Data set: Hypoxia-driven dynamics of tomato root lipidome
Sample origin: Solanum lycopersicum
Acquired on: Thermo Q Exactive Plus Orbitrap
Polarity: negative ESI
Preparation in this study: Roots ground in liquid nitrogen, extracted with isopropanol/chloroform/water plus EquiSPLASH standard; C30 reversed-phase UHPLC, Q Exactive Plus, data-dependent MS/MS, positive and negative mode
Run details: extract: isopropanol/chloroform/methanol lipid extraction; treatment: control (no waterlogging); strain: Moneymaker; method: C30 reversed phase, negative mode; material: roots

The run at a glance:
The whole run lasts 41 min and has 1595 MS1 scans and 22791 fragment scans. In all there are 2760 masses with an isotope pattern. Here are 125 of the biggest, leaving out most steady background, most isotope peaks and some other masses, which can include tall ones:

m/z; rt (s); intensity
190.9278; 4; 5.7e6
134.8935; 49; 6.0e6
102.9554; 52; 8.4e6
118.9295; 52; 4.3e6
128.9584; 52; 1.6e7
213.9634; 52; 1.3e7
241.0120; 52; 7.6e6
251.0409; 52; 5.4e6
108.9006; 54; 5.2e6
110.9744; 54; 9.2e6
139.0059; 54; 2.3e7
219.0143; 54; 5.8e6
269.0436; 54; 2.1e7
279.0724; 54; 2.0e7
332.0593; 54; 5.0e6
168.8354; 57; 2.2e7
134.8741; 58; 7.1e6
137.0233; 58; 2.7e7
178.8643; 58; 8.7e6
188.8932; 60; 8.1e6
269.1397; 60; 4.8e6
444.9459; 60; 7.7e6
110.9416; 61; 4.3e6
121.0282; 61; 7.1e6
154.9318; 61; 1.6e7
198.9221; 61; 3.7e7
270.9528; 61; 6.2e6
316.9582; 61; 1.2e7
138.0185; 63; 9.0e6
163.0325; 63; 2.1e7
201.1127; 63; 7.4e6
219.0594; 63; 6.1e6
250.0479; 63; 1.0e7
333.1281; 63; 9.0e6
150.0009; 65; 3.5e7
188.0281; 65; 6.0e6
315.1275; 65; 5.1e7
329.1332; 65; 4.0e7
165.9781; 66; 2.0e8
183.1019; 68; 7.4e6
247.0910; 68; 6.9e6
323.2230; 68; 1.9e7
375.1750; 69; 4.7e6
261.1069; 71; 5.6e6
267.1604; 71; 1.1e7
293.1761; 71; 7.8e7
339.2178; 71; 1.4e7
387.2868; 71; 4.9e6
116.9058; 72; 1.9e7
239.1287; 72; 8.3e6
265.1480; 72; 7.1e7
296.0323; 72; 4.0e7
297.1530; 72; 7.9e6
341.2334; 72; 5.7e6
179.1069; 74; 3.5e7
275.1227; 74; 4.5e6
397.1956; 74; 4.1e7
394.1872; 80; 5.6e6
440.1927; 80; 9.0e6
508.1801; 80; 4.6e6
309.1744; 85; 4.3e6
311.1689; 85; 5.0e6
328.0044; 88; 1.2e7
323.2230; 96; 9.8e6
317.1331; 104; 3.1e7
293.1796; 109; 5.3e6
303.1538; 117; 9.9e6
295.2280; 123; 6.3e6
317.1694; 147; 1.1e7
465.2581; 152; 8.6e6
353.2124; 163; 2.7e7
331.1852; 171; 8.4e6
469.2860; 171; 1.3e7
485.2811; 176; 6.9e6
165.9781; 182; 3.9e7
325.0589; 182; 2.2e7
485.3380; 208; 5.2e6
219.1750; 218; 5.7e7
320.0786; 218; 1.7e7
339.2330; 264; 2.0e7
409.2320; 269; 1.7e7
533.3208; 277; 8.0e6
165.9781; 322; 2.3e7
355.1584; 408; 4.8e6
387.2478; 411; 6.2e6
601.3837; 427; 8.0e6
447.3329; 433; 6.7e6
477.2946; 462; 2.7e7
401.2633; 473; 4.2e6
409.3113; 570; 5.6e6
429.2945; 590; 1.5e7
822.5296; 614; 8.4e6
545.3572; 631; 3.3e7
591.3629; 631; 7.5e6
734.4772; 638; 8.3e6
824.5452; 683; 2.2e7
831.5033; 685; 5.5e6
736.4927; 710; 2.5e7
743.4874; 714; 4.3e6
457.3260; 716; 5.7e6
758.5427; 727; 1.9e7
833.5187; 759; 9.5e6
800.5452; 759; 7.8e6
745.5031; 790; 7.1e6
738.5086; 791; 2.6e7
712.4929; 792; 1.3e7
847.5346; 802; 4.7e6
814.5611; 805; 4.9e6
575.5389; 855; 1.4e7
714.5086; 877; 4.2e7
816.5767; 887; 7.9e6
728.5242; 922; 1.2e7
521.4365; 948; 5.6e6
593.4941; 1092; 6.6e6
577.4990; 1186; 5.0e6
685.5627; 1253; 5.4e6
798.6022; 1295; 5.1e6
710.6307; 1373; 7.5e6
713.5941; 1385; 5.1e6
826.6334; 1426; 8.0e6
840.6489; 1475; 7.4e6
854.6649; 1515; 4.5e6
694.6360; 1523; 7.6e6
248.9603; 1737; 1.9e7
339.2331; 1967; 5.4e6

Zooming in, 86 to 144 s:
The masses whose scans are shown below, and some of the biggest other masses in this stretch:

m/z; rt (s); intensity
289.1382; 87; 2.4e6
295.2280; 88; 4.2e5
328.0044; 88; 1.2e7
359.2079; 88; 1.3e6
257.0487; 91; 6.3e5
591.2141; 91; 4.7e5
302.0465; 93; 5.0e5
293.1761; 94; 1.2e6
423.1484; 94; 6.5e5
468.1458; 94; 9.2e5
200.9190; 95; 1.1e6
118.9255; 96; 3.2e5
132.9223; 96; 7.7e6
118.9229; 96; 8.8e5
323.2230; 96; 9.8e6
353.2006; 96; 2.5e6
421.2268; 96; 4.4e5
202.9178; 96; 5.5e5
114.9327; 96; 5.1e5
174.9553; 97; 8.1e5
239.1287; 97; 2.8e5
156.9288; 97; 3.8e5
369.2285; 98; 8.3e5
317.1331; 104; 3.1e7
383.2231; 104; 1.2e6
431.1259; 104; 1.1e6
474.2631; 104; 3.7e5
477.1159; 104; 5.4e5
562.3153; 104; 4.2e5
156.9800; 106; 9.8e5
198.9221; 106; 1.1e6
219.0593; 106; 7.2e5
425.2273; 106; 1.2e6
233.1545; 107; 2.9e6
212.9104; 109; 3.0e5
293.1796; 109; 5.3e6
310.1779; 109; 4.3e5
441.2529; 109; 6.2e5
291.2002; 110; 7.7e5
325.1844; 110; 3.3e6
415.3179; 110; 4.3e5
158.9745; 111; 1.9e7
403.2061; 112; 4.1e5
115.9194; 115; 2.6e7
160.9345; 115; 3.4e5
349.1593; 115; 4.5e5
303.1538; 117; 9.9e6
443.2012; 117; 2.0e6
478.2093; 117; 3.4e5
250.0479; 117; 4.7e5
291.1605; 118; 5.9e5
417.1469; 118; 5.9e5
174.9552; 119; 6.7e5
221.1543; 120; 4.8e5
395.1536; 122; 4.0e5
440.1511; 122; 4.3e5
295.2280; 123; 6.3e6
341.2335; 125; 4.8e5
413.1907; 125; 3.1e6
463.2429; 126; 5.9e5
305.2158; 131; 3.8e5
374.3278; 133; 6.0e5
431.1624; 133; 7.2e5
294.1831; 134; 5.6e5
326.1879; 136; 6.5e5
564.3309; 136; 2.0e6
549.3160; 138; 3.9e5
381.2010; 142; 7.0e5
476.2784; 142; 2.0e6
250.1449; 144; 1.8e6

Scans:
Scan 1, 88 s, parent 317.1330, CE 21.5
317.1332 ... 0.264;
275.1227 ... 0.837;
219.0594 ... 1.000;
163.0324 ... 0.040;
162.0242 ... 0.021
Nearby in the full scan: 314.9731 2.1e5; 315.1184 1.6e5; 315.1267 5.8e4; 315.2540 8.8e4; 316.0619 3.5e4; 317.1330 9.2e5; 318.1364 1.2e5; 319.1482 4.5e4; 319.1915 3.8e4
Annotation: Ion C17H21N2O2S-, likely [M-H]- of C17H22N2O2S; structure open.
Assigned peaks: m/z 219.0594 C11H11N2OS- loss of C6H10O; m/z 275.1227 C15H19N2OS- loss of C2H2O; m/z 317.1332 C17H21N2O2S- (precursor)

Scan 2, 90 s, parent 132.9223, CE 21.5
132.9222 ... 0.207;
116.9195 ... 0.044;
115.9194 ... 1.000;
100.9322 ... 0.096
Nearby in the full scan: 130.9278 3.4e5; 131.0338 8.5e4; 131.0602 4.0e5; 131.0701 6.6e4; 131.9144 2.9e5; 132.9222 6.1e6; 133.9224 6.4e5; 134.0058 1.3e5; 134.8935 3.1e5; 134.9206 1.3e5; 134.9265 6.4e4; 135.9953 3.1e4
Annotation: Reads as inorganic or metal-containing ion. A better scan would help confirm this.

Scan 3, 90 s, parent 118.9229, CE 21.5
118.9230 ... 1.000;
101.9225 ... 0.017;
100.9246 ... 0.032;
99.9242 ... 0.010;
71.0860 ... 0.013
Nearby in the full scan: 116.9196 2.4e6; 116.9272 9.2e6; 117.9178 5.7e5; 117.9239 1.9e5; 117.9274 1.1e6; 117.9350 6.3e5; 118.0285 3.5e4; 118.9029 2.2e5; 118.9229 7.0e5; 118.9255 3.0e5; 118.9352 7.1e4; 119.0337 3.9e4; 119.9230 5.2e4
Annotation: Reads as inorganic or metal-containing ion.

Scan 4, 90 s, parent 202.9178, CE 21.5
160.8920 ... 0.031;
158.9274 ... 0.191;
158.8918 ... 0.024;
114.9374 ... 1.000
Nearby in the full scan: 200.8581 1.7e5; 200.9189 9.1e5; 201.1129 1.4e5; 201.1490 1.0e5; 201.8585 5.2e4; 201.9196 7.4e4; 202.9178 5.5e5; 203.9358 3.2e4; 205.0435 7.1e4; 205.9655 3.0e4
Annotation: Reads as inorganic or metal-containing ion.

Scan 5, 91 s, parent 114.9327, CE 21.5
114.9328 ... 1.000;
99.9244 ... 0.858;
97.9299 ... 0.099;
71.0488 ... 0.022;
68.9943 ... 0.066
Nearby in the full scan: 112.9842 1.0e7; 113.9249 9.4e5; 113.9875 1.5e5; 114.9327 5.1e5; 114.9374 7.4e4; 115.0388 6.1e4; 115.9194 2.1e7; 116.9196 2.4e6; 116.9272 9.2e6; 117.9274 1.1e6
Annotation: Reads as inorganic or metal-containing ion. A better scan would help confirm this.

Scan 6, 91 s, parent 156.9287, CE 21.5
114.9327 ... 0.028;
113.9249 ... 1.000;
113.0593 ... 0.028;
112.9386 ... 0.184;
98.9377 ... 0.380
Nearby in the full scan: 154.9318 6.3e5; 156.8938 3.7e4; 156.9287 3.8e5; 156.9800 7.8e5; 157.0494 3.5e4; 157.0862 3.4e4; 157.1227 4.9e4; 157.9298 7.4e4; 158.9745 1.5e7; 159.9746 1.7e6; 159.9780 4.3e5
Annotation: Reads as inorganic or metal-containing ion. The spectrum may be mixed.

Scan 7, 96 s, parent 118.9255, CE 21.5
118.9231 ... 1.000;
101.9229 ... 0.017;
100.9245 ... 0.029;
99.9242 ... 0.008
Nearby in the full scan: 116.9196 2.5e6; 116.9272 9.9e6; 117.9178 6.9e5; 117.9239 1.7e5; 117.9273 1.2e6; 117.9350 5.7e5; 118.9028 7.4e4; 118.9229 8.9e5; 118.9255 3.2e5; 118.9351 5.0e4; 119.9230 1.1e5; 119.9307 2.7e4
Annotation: Reads as inorganic or metal-containing ion.

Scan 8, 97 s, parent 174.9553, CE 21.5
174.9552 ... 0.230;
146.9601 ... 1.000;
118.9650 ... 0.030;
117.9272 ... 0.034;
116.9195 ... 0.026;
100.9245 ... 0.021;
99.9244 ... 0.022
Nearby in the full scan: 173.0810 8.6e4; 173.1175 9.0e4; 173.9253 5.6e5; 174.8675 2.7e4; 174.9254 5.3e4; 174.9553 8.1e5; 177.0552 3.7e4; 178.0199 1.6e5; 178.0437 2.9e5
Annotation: Reads as inorganic or metal-containing ion.

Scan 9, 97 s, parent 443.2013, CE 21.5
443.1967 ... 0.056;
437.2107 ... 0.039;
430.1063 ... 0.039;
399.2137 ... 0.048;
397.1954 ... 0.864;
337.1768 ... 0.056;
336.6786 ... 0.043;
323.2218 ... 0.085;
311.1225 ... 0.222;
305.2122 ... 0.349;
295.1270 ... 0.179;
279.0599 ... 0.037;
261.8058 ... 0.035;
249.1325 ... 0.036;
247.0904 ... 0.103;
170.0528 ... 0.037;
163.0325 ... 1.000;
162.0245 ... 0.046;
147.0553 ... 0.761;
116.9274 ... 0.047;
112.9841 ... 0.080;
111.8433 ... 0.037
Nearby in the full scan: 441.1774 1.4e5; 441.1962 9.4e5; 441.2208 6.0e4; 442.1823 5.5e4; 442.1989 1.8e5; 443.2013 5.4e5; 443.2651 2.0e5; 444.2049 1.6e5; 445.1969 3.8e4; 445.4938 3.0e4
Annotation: Tentative composition C24H31N2O4S-.

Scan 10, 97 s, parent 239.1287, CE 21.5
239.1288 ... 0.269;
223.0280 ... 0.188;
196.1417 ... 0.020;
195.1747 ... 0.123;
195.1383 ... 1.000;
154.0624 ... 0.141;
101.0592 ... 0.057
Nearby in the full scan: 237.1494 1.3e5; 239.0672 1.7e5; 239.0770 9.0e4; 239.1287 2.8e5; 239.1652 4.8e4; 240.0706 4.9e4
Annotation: Ion C13H19O4-, likely [M-H]- of C13H20O4; structure open. A better scan would help confirm this. The spectrum may be mixed.
Assigned peaks: m/z 195.1383 C12H19O2- loss of CO2; m/z 239.1288 C13H19O4- (precursor)

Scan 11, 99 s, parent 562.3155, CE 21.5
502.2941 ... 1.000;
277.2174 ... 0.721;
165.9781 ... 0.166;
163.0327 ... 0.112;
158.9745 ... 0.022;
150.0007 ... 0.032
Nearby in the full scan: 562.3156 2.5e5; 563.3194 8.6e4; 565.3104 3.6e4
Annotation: Lipid: LPC 18:3 (C26H48NO7P, [M+HCOO]-).
Assigned peaks: m/z 277.2174 C18H29O2-; m/z 502.2941 C25H45NO7P- loss of C2H4O2

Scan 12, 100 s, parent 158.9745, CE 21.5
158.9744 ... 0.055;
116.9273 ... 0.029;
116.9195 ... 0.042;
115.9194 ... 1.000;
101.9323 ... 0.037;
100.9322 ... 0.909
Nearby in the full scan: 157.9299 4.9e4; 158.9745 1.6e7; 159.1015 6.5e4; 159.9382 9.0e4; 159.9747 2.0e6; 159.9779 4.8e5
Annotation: Reads as inorganic or metal-containing ion.

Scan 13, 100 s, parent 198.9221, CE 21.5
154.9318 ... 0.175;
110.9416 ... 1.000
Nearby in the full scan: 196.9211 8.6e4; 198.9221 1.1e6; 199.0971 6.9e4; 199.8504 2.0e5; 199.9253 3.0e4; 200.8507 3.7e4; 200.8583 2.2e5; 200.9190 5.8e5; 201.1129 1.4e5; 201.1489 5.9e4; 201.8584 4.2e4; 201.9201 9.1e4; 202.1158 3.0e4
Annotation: Reads as inorganic or metal-containing ion.

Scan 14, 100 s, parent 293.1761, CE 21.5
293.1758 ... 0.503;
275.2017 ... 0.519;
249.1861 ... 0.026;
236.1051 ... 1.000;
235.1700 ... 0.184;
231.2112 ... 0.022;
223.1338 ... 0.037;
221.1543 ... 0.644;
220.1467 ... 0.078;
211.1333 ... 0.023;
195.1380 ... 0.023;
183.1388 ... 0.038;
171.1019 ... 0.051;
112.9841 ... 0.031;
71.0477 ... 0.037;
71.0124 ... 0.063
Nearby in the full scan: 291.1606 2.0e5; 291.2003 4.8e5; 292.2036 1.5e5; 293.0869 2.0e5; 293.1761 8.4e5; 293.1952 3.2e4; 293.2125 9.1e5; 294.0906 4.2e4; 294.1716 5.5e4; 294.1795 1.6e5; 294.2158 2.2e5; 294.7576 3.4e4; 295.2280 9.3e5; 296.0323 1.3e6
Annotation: Ion C17H25O4-, likely [M-H]- of C17H26O4; structure open. Class: Prenol lipids. The spectrum may be mixed.
Assigned peaks: m/z 171.1019 C9H15O3-; m/z 221.1543 C14H21O2- loss of C3H4O2; m/z 235.1700 C15H23O2- loss of C2H2O2; m/z 236.1051 C13H16O4-•; m/z 293.1758 C17H25O4- (precursor)

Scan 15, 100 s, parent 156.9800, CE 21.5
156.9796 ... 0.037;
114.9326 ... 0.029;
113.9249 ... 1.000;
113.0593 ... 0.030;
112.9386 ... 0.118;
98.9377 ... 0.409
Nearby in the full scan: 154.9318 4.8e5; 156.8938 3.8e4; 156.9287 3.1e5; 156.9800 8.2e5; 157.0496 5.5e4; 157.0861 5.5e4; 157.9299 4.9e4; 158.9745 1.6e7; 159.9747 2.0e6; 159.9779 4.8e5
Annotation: Reads as inorganic or metal-containing ion.

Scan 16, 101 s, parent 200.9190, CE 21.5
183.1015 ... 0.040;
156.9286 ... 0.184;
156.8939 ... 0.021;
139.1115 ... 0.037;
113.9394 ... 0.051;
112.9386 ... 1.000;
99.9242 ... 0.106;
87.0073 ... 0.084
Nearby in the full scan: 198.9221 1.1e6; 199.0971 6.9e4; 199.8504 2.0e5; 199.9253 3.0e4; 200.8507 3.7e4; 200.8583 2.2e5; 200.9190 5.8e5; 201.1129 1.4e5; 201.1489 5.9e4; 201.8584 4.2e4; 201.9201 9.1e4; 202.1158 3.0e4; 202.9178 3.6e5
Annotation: Reads as inorganic or metal-containing ion.

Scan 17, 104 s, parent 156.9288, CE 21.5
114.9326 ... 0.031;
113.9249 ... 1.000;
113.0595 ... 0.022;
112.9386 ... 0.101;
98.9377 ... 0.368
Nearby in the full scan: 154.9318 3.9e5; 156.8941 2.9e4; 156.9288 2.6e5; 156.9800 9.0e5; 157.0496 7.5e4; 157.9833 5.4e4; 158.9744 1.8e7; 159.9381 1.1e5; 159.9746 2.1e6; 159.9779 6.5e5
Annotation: Reads as inorganic or metal-containing ion. The spectrum may be mixed.

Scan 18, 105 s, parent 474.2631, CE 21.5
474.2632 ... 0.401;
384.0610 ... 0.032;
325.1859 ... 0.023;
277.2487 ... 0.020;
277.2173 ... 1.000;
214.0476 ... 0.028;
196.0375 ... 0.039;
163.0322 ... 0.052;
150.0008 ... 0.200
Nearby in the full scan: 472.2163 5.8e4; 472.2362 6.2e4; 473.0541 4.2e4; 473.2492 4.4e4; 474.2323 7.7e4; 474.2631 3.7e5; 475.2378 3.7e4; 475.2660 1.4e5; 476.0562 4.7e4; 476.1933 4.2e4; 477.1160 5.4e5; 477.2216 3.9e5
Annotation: Level 3: LPE 18:3 | C23H42NO7P | [M-H]-.
Assigned peaks: m/z 277.2173 C18H29O2-; m/z 474.2632 C23H41NO7P- (precursor)

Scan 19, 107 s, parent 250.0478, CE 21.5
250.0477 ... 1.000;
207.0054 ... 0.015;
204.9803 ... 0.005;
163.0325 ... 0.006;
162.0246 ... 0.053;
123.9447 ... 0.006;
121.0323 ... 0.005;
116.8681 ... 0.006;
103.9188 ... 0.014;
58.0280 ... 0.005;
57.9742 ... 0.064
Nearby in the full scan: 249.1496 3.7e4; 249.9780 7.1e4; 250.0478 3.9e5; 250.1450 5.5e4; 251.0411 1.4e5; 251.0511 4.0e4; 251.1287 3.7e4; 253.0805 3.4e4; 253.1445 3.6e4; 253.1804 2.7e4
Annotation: Tentative composition C11H12N3S2-.

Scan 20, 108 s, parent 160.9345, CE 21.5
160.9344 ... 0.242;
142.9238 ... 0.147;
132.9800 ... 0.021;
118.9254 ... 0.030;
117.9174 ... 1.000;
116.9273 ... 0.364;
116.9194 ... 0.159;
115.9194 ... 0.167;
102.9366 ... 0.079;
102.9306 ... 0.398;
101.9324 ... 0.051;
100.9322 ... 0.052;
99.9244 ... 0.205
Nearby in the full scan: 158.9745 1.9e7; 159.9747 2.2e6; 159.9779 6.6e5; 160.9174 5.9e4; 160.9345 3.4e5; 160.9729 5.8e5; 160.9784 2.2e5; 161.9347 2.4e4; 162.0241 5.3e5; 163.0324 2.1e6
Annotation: Reads as inorganic or metal-containing ion. The spectrum may be mixed.

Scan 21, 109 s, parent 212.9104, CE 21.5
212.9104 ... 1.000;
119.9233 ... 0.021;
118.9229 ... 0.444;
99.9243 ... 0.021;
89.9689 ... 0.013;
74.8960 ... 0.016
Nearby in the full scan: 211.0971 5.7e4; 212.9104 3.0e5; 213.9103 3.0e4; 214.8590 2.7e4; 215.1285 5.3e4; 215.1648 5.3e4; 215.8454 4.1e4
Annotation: Reads as inorganic or metal-containing ion.

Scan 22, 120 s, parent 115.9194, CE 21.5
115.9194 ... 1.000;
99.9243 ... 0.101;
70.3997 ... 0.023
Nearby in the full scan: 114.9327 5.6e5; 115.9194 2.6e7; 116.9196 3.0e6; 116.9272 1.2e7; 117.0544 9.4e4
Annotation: Reads as inorganic or metal-containing ion. A better scan would help confirm this.

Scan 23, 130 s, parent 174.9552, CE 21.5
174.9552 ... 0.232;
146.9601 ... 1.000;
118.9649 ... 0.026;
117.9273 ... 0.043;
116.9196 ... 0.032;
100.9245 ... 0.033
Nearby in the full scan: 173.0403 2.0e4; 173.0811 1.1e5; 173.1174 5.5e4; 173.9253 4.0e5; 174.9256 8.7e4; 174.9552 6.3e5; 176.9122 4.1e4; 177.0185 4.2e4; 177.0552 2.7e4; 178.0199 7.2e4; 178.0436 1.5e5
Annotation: Reads as inorganic or metal-containing ion.

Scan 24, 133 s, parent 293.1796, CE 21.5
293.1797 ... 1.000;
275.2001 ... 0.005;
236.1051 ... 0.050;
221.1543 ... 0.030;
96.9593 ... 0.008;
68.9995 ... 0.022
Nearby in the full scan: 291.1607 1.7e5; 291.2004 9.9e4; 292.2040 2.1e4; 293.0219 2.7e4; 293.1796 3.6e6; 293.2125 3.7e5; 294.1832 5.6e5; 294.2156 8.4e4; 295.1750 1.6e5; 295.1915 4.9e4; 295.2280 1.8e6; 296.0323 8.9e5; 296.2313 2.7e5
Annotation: Composition C14H29O4S-; not identified further.

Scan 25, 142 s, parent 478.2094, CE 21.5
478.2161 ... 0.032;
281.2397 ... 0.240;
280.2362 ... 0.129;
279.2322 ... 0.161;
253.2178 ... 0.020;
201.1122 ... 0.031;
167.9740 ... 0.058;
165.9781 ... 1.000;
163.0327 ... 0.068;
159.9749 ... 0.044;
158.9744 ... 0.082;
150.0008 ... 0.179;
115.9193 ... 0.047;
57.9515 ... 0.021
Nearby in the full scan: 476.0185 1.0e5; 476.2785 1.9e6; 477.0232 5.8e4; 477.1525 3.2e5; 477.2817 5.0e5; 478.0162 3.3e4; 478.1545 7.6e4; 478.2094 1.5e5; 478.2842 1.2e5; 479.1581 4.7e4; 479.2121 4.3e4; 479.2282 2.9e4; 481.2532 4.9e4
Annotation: Not annotated. The spectrum may be mixed.

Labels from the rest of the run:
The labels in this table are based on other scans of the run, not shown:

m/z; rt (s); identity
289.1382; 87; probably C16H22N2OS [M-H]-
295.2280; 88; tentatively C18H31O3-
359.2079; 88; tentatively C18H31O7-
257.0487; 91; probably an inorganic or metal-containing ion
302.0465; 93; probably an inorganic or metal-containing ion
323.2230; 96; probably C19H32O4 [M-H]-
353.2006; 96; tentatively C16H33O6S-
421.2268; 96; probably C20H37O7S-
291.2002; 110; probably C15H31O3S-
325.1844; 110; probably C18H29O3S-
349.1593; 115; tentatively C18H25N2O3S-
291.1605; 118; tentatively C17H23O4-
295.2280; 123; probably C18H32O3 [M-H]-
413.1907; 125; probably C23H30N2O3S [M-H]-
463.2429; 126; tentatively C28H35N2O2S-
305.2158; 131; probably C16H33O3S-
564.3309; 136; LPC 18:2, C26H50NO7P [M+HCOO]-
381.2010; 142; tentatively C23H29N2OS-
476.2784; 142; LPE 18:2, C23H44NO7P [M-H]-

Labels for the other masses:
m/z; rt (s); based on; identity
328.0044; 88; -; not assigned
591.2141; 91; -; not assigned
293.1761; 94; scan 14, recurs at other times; probably C17H26O4 [M-H]- (the spectrum may be mixed) (perhaps background, or a peak's tail)
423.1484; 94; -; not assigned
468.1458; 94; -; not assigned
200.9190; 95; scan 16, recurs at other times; probably an inorganic or metal-containing ion (perhaps background, or a peak's tail)
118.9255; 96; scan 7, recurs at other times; probably an inorganic or metal-containing ion (perhaps background, or a peak's tail)
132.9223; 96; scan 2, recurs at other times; probably an inorganic or metal-containing ion (perhaps background, or a peak's tail)
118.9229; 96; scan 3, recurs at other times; probably an inorganic or metal-containing ion (perhaps background, or a peak's tail)
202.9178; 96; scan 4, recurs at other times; probably an inorganic or metal-containing ion (perhaps background, or a peak's tail)
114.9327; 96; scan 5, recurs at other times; probably an inorganic or metal-containing ion (perhaps background, or a peak's tail)
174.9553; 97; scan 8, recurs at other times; probably an inorganic or metal-containing ion (perhaps background, or a peak's tail)
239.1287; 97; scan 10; probably C13H20O4 [M-H]- (the spectrum may be mixed)
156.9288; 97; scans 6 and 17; probably an inorganic or metal-containing ion
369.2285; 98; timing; probably [M+HCOO]- of the molecule that gives 323.2230 (C19H32O4)
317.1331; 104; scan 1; probably C17H22N2O2S [M-H]-
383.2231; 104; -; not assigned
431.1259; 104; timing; probably [M+CF3COO]- of the molecule that gives 317.1331 (C17H22N2O2S)
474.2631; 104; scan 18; LPE 18:3, C23H42NO7P [M-H]-
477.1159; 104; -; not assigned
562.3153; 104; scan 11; LPC 18:3, C26H48NO7P [M+HCOO]-
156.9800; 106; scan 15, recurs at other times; probably an inorganic or metal-containing ion (perhaps background, or a peak's tail)
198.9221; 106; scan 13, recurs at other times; probably an inorganic or metal-containing ion (perhaps background, or a peak's tail)
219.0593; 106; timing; probably an in-source fragment of the molecule that gives 317.1331 (C17H22N2O2S)
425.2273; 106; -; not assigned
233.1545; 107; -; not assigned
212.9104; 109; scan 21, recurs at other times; probably an inorganic or metal-containing ion (perhaps background, or a peak's tail)
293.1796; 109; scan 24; probably C14H29O4S-
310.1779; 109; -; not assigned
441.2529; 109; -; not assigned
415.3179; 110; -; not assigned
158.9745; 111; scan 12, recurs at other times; probably an inorganic or metal-containing ion (perhaps background, or a peak's tail)
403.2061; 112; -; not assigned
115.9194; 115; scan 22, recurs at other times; probably an inorganic or metal-containing ion (perhaps background, or a peak's tail)
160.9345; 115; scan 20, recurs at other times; probably an inorganic or metal-containing ion (perhaps background, or a peak's tail)
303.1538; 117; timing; probably [M-H]- of the molecule that gives 349.1593 (tentatively C17H24N2OS)
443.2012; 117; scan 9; tentatively C24H31N2O4S-
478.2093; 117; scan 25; not assigned
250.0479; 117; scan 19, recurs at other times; tentatively C11H12N3S2- (perhaps background, or a peak's tail)
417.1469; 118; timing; probably [M+HCOO+HCOONa]- of the molecule that gives 349.1593 (tentatively C17H24N2OS)
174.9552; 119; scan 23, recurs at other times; probably an inorganic or metal-containing ion (perhaps background, or a peak's tail)
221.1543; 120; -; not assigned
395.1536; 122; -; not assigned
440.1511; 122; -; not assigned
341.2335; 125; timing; probably [M+HCOO]- of the molecule that gives 295.2280 (C18H32O3)
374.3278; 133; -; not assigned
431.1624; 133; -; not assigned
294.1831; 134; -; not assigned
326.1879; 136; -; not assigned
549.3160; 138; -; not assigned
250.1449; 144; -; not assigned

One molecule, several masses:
- At 96 s, 2 masses probably come from one molecule, C19H32O4: 323.2230 [M-H]- and 369.2285 [M+HCOO]-.
- At 104 s, 3 masses probably come from one molecule, C17H22N2O2S: 317.1331 [M-H]-, 431.1259 [M+CF3COO]- and 219.0593 fragment.
- At 115 s, 3 masses probably come from one molecule, C17H24N2OS: 349.1593 [M+HCOO]-, 303.1538 [M-H]- and 417.1469 [M+HCOO+HCOONa]-.
- At 123 s, 2 masses probably come from one molecule, C18H32O3: 295.2280 [M-H]- and 341.2335 [M+HCOO]-.